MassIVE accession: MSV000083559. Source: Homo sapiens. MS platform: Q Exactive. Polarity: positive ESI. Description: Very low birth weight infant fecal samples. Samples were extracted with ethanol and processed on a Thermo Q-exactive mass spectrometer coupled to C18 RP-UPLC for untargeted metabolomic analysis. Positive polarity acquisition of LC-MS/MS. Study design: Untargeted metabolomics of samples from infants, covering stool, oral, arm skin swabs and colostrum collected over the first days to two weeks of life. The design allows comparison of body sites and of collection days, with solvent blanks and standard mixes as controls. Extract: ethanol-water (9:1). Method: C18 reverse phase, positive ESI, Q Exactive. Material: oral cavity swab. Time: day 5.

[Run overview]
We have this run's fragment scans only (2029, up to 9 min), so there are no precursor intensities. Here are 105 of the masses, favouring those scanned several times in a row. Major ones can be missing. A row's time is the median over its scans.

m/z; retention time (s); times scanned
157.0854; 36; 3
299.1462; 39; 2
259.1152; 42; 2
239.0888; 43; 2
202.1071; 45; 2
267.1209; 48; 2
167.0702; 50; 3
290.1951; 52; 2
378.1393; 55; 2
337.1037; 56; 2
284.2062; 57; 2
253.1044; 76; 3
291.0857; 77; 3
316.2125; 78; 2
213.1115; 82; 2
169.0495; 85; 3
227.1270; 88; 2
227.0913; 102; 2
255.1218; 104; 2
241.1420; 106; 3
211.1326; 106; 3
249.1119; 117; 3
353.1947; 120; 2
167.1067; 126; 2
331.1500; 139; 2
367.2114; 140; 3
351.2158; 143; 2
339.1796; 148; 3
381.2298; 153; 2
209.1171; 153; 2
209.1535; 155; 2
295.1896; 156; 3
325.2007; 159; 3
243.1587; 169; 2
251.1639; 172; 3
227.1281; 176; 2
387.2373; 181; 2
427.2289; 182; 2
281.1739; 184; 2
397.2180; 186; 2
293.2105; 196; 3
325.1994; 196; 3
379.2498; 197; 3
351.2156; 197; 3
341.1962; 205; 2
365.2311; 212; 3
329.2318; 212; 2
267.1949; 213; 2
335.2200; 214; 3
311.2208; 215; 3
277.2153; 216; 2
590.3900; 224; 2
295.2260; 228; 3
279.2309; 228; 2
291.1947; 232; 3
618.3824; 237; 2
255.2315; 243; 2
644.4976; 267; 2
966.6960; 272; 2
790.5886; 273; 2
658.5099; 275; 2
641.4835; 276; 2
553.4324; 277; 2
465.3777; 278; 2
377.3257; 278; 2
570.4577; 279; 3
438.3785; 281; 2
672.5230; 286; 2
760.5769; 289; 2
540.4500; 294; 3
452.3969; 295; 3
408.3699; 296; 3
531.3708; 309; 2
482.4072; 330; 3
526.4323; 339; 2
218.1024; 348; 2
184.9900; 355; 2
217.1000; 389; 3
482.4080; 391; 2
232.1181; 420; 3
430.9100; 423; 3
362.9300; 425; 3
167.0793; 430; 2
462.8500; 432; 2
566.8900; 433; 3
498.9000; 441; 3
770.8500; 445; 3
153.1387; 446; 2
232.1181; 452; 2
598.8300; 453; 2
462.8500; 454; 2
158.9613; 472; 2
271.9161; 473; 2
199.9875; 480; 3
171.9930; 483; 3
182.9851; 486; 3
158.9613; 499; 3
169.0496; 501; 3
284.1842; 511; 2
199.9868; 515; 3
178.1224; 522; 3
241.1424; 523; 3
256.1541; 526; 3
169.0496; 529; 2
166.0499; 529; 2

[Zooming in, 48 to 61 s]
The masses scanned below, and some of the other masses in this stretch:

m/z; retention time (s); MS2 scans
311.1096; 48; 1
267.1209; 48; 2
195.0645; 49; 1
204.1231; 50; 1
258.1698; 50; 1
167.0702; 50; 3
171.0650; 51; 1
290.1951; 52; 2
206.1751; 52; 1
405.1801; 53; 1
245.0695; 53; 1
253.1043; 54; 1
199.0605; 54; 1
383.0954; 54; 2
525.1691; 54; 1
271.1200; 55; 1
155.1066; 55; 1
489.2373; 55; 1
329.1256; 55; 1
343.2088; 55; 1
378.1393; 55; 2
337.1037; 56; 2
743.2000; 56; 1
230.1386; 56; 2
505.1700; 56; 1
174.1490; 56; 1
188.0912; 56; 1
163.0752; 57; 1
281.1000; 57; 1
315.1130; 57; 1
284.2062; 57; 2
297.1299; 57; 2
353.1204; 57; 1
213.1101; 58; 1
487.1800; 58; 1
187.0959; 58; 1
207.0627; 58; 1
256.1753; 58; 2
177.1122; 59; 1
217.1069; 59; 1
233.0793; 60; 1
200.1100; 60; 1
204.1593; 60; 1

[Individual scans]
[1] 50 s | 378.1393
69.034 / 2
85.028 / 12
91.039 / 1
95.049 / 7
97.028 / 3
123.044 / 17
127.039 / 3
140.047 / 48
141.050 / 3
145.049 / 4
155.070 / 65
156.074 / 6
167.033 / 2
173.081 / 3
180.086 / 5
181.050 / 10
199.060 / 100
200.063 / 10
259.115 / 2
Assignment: [M+NH4]+ of C15H20O10: Glucosyringic acid, COc1cc(C(=O)O)cc(OC)c1OC1OC(CO)C(O)C(O)C1O, or an isomer much like it. Class: Tannins.
Peaks:
- 85.028: C4H5O2+
- 95.049: C6H7O+
- 123.044: C7H7O2+
- 140.047: C7H8O3+•
- 155.070: C8H11O3+
- 180.086: C6H14NO5+ loss of C9H10O5
- 181.050: C9H9O4+ loss of C6H15NO6
- 199.060: C9H11O5+ loss of C6H13NO5
Possible structures for C15H20O10 [M+NH4]+ (probability):
- 0.40 Glucosyringic acid, COc1cc(C(=O)O)cc(OC)c1OC1OC(CO)C(O)C(O)C1O
- 0.12 Benzoic acid + 1O, 2MeO, O-Hex, COc1cc(C(=O)OC2OC(CO)C(O)C(O)C2O)cc(OC)c1O
- 0.48 other

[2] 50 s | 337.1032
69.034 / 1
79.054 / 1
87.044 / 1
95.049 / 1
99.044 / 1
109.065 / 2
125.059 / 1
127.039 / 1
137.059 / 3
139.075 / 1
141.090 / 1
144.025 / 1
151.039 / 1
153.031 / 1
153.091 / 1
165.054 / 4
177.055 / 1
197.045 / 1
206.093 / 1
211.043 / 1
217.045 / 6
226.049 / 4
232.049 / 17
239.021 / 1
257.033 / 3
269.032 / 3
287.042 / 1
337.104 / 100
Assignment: Best ion formula, uncertain: C18H18NaO5+. This scan alone may not settle the call.
Peaks:
- 69.034: C4H5O+
- 79.054: C6H7+
- 87.044: C4H7O2+
- 95.049: C6H7O+
- 99.044: C5H7O2+
- 109.065: C7H9O+
- 125.059: C7H9O2+
- 127.039: C6H7O3+
- 137.059: C8H9O2+
- 139.075: C8H11O2+ loss of C10H7NaO3
- 141.090: C8H13O2+ loss of C10H5NaO3
- 151.039: C8H7O3+ loss of C10H11NaO2
- 153.031: C9H6NaO+ loss of C9H12O4
- 153.091: C9H13O2+ loss of C9H5NaO3
- 165.054: C9H9O3+ loss of C9H9NaO2
- 177.055: C10H9O3+ loss of C8H9NaO2
- 197.045: C9H9O5+ loss of C9H9Na
- 232.049: C14H9NaO2+•
- 337.104: C18H18NaO5+ (precursor)

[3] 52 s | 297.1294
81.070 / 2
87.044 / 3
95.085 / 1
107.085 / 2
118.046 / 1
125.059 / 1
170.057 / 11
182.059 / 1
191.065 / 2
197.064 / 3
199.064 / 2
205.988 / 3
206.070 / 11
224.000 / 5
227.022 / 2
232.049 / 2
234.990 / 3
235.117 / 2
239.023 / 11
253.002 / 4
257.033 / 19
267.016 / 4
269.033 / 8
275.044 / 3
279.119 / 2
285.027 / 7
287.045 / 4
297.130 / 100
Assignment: Neutral losses: H2O to 279.119. Fragments with one fitting formula: 107.085 C8H11+, 95.085 C7H11+, 87.044 C4H7O2+, 81.070 C6H9+.

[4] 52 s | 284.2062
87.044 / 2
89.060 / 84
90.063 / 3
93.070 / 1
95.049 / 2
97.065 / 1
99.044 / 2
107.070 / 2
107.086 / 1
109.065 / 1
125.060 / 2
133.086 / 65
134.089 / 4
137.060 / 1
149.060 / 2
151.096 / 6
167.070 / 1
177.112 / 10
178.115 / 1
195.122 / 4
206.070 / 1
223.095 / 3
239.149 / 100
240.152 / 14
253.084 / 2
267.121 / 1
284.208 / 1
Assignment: Tentatively 3,6,9,12,15-Pentaoxaheptadecan-1-ol, CCOCCOCCOCCOCCOCCO (C12H26O6, [M+NH4]+). Class: Organooxygen compounds.
Peaks:
- 89.060: C4H9O2+
- 133.086: C6H13O3+
- 151.096: C6H15O4+ loss of C6H15NO2
- 195.122: C8H19O5+ loss of C4H11NO
- 239.149: C10H23O6+ loss of C2H7N
- 284.208: C12H30NO6+ (precursor)
Possible structures for C12H26O6 [M+NH4]+ (probability):
- 0.55 3,6,9,12,15-Pentaoxaheptadecan-1-ol, CCOCCOCCOCCOCCOCCO
- 0.45 other

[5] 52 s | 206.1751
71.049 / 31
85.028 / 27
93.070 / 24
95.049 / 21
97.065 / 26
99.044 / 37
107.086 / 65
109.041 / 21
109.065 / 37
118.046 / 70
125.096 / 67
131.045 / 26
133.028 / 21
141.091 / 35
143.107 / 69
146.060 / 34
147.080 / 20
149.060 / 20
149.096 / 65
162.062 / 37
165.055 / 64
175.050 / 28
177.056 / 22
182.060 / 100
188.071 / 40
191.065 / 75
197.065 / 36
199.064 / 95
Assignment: Ion C10H24NO3+, likely [M+NH4]+ of C10H20O3; structure open. Some main peaks are unassigned, so the spectrum may be mixed.

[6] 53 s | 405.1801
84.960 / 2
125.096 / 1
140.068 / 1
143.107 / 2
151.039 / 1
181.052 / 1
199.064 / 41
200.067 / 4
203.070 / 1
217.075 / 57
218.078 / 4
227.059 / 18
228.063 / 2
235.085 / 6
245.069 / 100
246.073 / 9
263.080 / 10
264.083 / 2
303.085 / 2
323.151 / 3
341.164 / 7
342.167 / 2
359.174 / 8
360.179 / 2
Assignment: Ranked ion formulas (unconfirmed): C16H29N4O6S+ 0.14.

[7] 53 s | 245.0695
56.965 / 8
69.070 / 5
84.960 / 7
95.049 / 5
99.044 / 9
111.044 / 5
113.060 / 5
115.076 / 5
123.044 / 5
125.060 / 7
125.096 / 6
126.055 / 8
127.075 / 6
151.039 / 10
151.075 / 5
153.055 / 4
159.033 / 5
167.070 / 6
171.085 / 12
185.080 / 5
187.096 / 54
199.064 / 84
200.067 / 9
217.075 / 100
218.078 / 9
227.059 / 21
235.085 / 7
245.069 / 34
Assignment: Neutral losses: H2O to 227.059, CO to 217.075, CH2O2 to 199.064. Ranked ion formulas (unconfirmed): C8H13N4O3S+ 0.64. Top candidate: [M+H]+ of C8H12N4O3S. If C8H13N4O3S+: peaks explained: 227.059 C8H11N4O2S+, 217.075 C7H13N4O2S+, 199.064 C7H11N4OS+, 159.033 C4H7N4OS+, 126.055 C6H8NO2+, 115.076 C6H11O2+, 113.060 C6H9O2+, 111.044 C6H7O2+, 99.044 C5H7O2+, 95.049 C6H7O+, 69.070 C5H9+.

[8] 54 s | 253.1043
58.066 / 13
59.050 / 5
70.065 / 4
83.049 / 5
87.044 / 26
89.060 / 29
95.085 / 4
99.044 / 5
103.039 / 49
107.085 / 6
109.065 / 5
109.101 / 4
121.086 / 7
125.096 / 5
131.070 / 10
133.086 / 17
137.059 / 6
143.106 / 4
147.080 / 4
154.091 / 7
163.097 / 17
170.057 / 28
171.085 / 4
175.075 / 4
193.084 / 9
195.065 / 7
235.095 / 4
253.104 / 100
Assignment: Ion C11H18NaO5+, likely [M+Na]+ of C11H18O5; structure open. This scan alone may not settle the call.
Peaks:
- 59.050: C3H7O+ loss of C8H11NaO4
- 83.049: C5H7O+ loss of C6H11NaO4
- 87.044: C4H7O2+ loss of C7H11NaO3
- 89.060: C4H9O2+ loss of C7H9NaO3
- 95.085: C7H11+ loss of C4H7NaO5
- 99.044: C5H7O2+ loss of C6H11NaO3
- 103.039: C4H7O3+ loss of C7H11NaO2
- 107.085: C8H11+ loss of C3H7NaO5
- 109.065: C7H9O+ loss of C4H9NaO4
- 109.101: C8H13+ loss of C3H5NaO5
- 131.070: C6H11O3+ loss of C5H7NaO2
- 133.086: C6H13O3+ loss of C5H5NaO2
- 137.059: C8H9O2+
- 143.106: C8H15O2+ loss of C3H3NaO3
- 147.080: C10H11O+
- 163.097: C7H15O4+ loss of C4H3NaO
- 170.057: C8H10O4+•
- 175.075: C11H11O2+
- 193.084: C9H14NaO3+ loss of C2H4O2
- 235.095: C11H16NaO4+ loss of H2O
- 253.104: C11H18NaO5+ (precursor)

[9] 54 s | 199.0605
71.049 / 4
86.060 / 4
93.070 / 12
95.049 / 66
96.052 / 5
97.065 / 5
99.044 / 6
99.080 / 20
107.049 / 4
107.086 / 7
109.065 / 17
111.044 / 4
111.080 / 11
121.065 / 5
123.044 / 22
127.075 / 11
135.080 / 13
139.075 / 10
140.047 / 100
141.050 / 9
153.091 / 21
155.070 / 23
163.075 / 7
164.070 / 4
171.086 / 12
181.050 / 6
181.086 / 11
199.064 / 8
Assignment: [M+H]+ of C9H10O5; a weak lead is Syringic acid, COc1cc(C(=O)O)cc(OC)c1O or something close to it. Class: Benzene and substituted derivatives.
Peaks:
- 71.049: C4H7O+ loss of C5H4O4
- 93.070: C7H9+ loss of C2H2O5
- 95.049: C6H7O+ loss of C3H4O4
- 97.065: C6H9O+ loss of C3H2O4
- 99.044: C5H7O2+ loss of C4H4O3
- 99.080: C6H11O+ loss of C3O4
- 107.049: C7H7O+ loss of C2H4O4
- 109.065: C7H9O+ loss of C2H2O4
- 111.080: C7H11O+ loss of C2O4
- 121.065: C8H9O+ loss of CH2O4
- 123.044: C7H7O2+ loss of C2H4O3
- 127.075: C7H11O2+ loss of C2O3
- 140.047: C7H8O3+•
- 155.070: C8H11O3+ loss of CO2
- 181.050: C9H9O4+ loss of H2O
Possible structures for C9H10O5 [M+H]+ (probability):
- 0.26 Syringic acid, COc1cc(C(=O)O)cc(OC)c1O
- 0.16 3-Hydroxy-4,5-dimethoxybenzoic acid, COc1cc(C(=O)O)cc(O)c1OC
- 0.58 other

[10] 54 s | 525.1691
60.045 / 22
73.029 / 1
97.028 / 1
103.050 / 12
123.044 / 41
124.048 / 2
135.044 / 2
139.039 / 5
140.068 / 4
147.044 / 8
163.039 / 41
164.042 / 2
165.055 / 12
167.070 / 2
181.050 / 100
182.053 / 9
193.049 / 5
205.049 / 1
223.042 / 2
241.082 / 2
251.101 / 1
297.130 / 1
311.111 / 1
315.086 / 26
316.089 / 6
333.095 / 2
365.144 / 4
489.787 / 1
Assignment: Fragments with one fitting formula: 60.045 C2H6NO+. Ranked ion formulas (unconfirmed): C23H29N2O12+ 0.09.

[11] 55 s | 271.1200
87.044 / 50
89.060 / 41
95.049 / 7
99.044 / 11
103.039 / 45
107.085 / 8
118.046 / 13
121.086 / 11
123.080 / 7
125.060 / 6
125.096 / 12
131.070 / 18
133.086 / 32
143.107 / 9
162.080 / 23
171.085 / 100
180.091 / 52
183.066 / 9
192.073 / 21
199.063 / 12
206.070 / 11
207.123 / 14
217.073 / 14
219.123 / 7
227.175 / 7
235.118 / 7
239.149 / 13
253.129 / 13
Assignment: Fragments with one fitting formula: 107.085 C8H11+, 89.060 C4H9O2+, 87.044 C4H7O2+. Often a marker: 89.060 (polyethylene glycol unit); isomers are possible.

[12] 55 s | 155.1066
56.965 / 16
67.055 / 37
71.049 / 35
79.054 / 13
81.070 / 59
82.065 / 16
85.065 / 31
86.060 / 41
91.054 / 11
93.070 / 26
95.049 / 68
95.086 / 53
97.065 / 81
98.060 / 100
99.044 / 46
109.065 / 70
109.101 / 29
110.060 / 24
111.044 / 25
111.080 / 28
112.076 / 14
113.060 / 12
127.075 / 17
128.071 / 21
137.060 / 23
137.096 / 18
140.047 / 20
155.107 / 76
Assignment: Ion C9H15O2+, likely [M+H]+ of C9H14O2; structure open.
Peaks:
- 67.055: C5H7+ loss of C4H8O2
- 71.049: C4H7O+ loss of C5H8O
- 79.054: C6H7+ loss of C3H8O2
- 81.070: C6H9+ loss of C3H6O2
- 85.065: C5H9O+ loss of C4H6O
- 91.054: C7H7+
- 93.070: C7H9+ loss of C2H6O2
- 95.049: C6H7O+ loss of C3H8O
- 95.086: C7H11+ loss of C2H4O2
- 97.065: C6H9O+ loss of C3H6O
- 99.044: C5H7O2+ loss of C4H8
- 109.065: C7H9O+ loss of C2H6O
- 109.101: C8H13+ loss of CH2O2
- 111.044: C6H7O2+ loss of C3H8
- 111.080: C7H11O+ loss of C2H4O
- 113.060: C6H9O2+ loss of C3H6
- 127.075: C7H11O2+ loss of C2H4
- 137.096: C9H13O+ loss of H2O
- 155.107: C9H15O2+ (precursor)

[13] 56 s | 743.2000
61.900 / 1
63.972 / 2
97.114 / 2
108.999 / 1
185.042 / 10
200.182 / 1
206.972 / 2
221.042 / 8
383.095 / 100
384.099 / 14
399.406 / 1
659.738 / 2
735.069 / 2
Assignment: Appears at about the same time as scan 1, and together they fit one molecule, C15H20O10, as [M+NH4]+ there and [2M+Na]+ here. So this ion is probably C30H40NaO20+.
Peaks:
- 185.042: C6H10NaO5+
- 221.042: C9H10NaO5+

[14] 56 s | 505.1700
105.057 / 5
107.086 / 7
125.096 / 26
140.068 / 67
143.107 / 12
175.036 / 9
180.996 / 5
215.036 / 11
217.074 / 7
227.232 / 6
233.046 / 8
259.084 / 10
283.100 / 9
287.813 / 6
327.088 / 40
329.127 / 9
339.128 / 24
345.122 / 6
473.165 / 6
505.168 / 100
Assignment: Best ion formula, uncertain: C23H30NaO11+. This scan alone may not settle the call.

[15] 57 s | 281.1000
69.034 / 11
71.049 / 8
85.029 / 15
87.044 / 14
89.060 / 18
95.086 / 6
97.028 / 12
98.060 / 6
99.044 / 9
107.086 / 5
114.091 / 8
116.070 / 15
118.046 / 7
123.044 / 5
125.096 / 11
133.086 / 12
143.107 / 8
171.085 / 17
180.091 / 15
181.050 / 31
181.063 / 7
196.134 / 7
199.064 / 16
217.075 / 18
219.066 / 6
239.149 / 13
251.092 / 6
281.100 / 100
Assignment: Best ion formula, uncertain: C12H18NaO6+. This scan alone may not settle the call.
Peaks:
- 69.034: C4H5O+
- 71.049: C4H7O+
- 85.029: C4H5O2+ loss of C8H13NaO4
- 87.044: C4H7O2+ loss of C8H11NaO4
- 89.060: C4H9O2+ loss of C8H9NaO4
- 95.086: C7H11+ loss of C5H7NaO6
- 97.028: C5H5O2+ loss of C7H13NaO4
- 99.044: C5H7O2+ loss of C7H11NaO4
- 107.086: C8H11+ loss of C4H7NaO6
- 123.044: C7H7O2+ loss of C5H11NaO4
- 133.086: C6H13O3+ loss of C6H5NaO3
- 143.107: C8H15O2+ loss of C4H3NaO4
- 181.050: C9H9O4+
- 281.100: C12H18NaO6+ (precursor)

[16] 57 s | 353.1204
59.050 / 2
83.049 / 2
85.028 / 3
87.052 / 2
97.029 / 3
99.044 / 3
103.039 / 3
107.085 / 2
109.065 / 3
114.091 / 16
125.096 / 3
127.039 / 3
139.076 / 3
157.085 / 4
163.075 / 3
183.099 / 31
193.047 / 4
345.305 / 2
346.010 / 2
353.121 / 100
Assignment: Best ion formula, uncertain: C15H22NaO8+. This scan alone may not settle the call.
Peaks:
- 59.050: C3H7O+
- 83.049: C5H7O+
- 85.028: C4H5O2+
- 97.029: C5H5O2+
- 99.044: C5H7O2+
- 103.039: C4H7O3+
- 107.085: C8H11+
- 109.065: C7H9O+
- 127.039: C6H7O3+
- 139.076: C8H11O2+
- 157.085: C8H13O3+ loss of C7H9NaO5
- 163.075: C10H11O2+ loss of C5H11NaO6
- 183.099: C8H16NaO3+ loss of C7H6O5
- 193.047: C8H10NaO4+ loss of C7H12O4
- 353.121: C15H22NaO8+ (precursor)

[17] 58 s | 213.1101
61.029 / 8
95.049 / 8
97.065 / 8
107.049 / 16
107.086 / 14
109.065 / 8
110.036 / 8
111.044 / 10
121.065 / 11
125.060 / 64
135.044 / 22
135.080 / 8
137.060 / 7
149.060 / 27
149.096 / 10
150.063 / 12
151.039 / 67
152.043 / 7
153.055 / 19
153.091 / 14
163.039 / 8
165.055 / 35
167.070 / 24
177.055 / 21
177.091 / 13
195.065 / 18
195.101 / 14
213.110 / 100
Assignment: Best ion formula, uncertain: C9H18NaO4+. The call may need more than this one scan.

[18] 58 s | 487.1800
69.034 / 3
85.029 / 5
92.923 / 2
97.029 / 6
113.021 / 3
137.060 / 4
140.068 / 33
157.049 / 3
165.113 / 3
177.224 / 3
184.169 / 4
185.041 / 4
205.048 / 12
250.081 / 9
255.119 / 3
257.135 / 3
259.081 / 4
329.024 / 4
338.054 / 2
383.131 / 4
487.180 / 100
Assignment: Fragments with one fitting formula: 85.029 C4H5O2+, 69.034 C4H5O+.

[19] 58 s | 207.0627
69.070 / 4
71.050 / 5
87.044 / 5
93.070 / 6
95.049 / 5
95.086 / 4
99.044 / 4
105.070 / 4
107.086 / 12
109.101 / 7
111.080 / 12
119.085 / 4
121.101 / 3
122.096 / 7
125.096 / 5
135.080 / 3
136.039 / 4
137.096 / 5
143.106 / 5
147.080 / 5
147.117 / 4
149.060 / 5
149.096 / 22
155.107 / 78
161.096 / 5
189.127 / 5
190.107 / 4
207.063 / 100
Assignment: Best ion formula, uncertain: C9H12NaO4+.

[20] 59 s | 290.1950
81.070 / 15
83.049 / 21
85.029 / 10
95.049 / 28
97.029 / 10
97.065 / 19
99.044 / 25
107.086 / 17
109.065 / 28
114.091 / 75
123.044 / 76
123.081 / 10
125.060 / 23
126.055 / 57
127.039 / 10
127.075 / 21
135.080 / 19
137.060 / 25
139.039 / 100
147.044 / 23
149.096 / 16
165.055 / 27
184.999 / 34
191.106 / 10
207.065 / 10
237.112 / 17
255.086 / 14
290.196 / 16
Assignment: Best ion formula, uncertain: C14H28NO5+. This scan alone may not settle the call.
Peaks:
- 81.070: C6H9+
- 83.049: C5H7O+
- 85.029: C4H5O2+
- 95.049: C6H7O+
- 97.029: C5H5O2+
- 97.065: C6H9O+ loss of C8H19NO4
- 99.044: C5H7O2+ loss of C9H21NO3
- 107.086: C8H11+
- 109.065: C7H9O+
- 123.044: C7H7O2+
- 125.060: C7H9O2+
- 127.039: C6H7O3+
- 127.075: C7H11O2+ loss of C7H17NO3
- 137.060: C8H9O2+
- 139.039: C7H7O3+
- 147.044: C9H7O2+
- 149.096: C10H13O+
- 191.106: C12H15O2+
- 290.196: C14H28NO5+ (precursor)

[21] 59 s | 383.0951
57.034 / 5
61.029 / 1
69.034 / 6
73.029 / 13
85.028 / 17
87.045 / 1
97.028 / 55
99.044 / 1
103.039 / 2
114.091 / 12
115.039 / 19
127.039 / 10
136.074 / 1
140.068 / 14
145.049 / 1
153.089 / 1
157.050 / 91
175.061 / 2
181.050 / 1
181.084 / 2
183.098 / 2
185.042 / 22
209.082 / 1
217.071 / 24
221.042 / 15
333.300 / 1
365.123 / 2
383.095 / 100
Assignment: Comes out with scan 1, and together they fit one molecule, C15H20O10, as [M+NH4]+ there and [M+Na]+ here. That would make the ion C15H20NaO10+.
Peaks:
- 57.034: C3H5O+
- 69.034: C4H5O+
- 73.029: C3H5O2+
- 85.028: C4H5O2+
- 97.028: C5H5O2+
- 115.039: C5H7O3+
- 127.039: C6H7O3+
- 157.050: C7H9O4+
- 185.042: C6H10NaO5+ loss of C9H10O5
- 217.071: C9H13O6+ loss of C6H7NaO4
- 221.042: C9H10NaO5+ loss of C6H10O5
- 383.095: C15H20NaO10+ (precursor)

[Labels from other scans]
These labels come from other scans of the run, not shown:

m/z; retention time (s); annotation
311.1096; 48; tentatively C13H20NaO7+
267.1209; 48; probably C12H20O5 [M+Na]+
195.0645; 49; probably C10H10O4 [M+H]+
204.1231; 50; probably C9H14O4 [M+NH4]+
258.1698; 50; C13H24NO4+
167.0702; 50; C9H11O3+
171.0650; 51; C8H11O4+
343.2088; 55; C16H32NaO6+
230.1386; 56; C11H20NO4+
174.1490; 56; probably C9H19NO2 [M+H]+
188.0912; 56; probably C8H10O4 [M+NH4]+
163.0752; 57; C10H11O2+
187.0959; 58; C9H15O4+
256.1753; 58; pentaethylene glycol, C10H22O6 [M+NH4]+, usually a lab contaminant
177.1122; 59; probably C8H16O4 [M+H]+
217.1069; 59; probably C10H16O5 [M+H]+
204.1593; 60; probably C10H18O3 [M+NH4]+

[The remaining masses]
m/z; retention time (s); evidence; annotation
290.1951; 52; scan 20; tentatively C14H28NO5+
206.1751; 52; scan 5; probably C10H20O3 [M+NH4]+ (the spectrum may be mixed)
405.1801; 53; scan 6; not assigned
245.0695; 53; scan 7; not assigned
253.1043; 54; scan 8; probably C11H18O5 [M+Na]+
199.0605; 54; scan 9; tentatively Syringic acid or an isomer, C9H10O5 [M+H]+
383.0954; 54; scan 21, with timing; probably [M+Na]+ of the molecule that gives 378.1393 (Glucosyringic acid or an isomer)
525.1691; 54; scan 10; not assigned
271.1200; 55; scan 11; not assigned
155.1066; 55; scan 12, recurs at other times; probably C9H14O2 [M+H]+ (perhaps background, or a peak's tail)
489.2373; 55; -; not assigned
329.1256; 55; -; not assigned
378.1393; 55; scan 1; Glucosyringic acid or an isomer, C15H20O10 [M+NH4]+
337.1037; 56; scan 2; tentatively C18H18NaO5+
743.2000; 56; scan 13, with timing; probably [2M+Na]+ of the molecule that gives 378.1393 (Glucosyringic acid or an isomer)
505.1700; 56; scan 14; tentatively C23H30NaO11+
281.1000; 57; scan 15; tentatively C12H18NaO6+
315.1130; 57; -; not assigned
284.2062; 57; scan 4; tentatively 3,6,9,12,15-Pentaoxaheptadecan-1-ol, C12H26O6 [M+NH4]+, usually a lab contaminant
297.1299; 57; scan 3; not assigned
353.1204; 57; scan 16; tentatively C15H22NaO8+
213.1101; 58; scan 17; tentatively C9H18NaO4+
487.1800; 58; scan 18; not assigned
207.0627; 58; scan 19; tentatively C9H12NaO4+
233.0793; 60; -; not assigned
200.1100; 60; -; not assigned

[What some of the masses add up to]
- At 55 s, 3 masses probably come from one molecule, Glucosyringic acid or an isomer (C15H20O10): 378.1393 [M+NH4]+, 383.0954 [M+Na]+ and 743.2000 [2M+Na]+.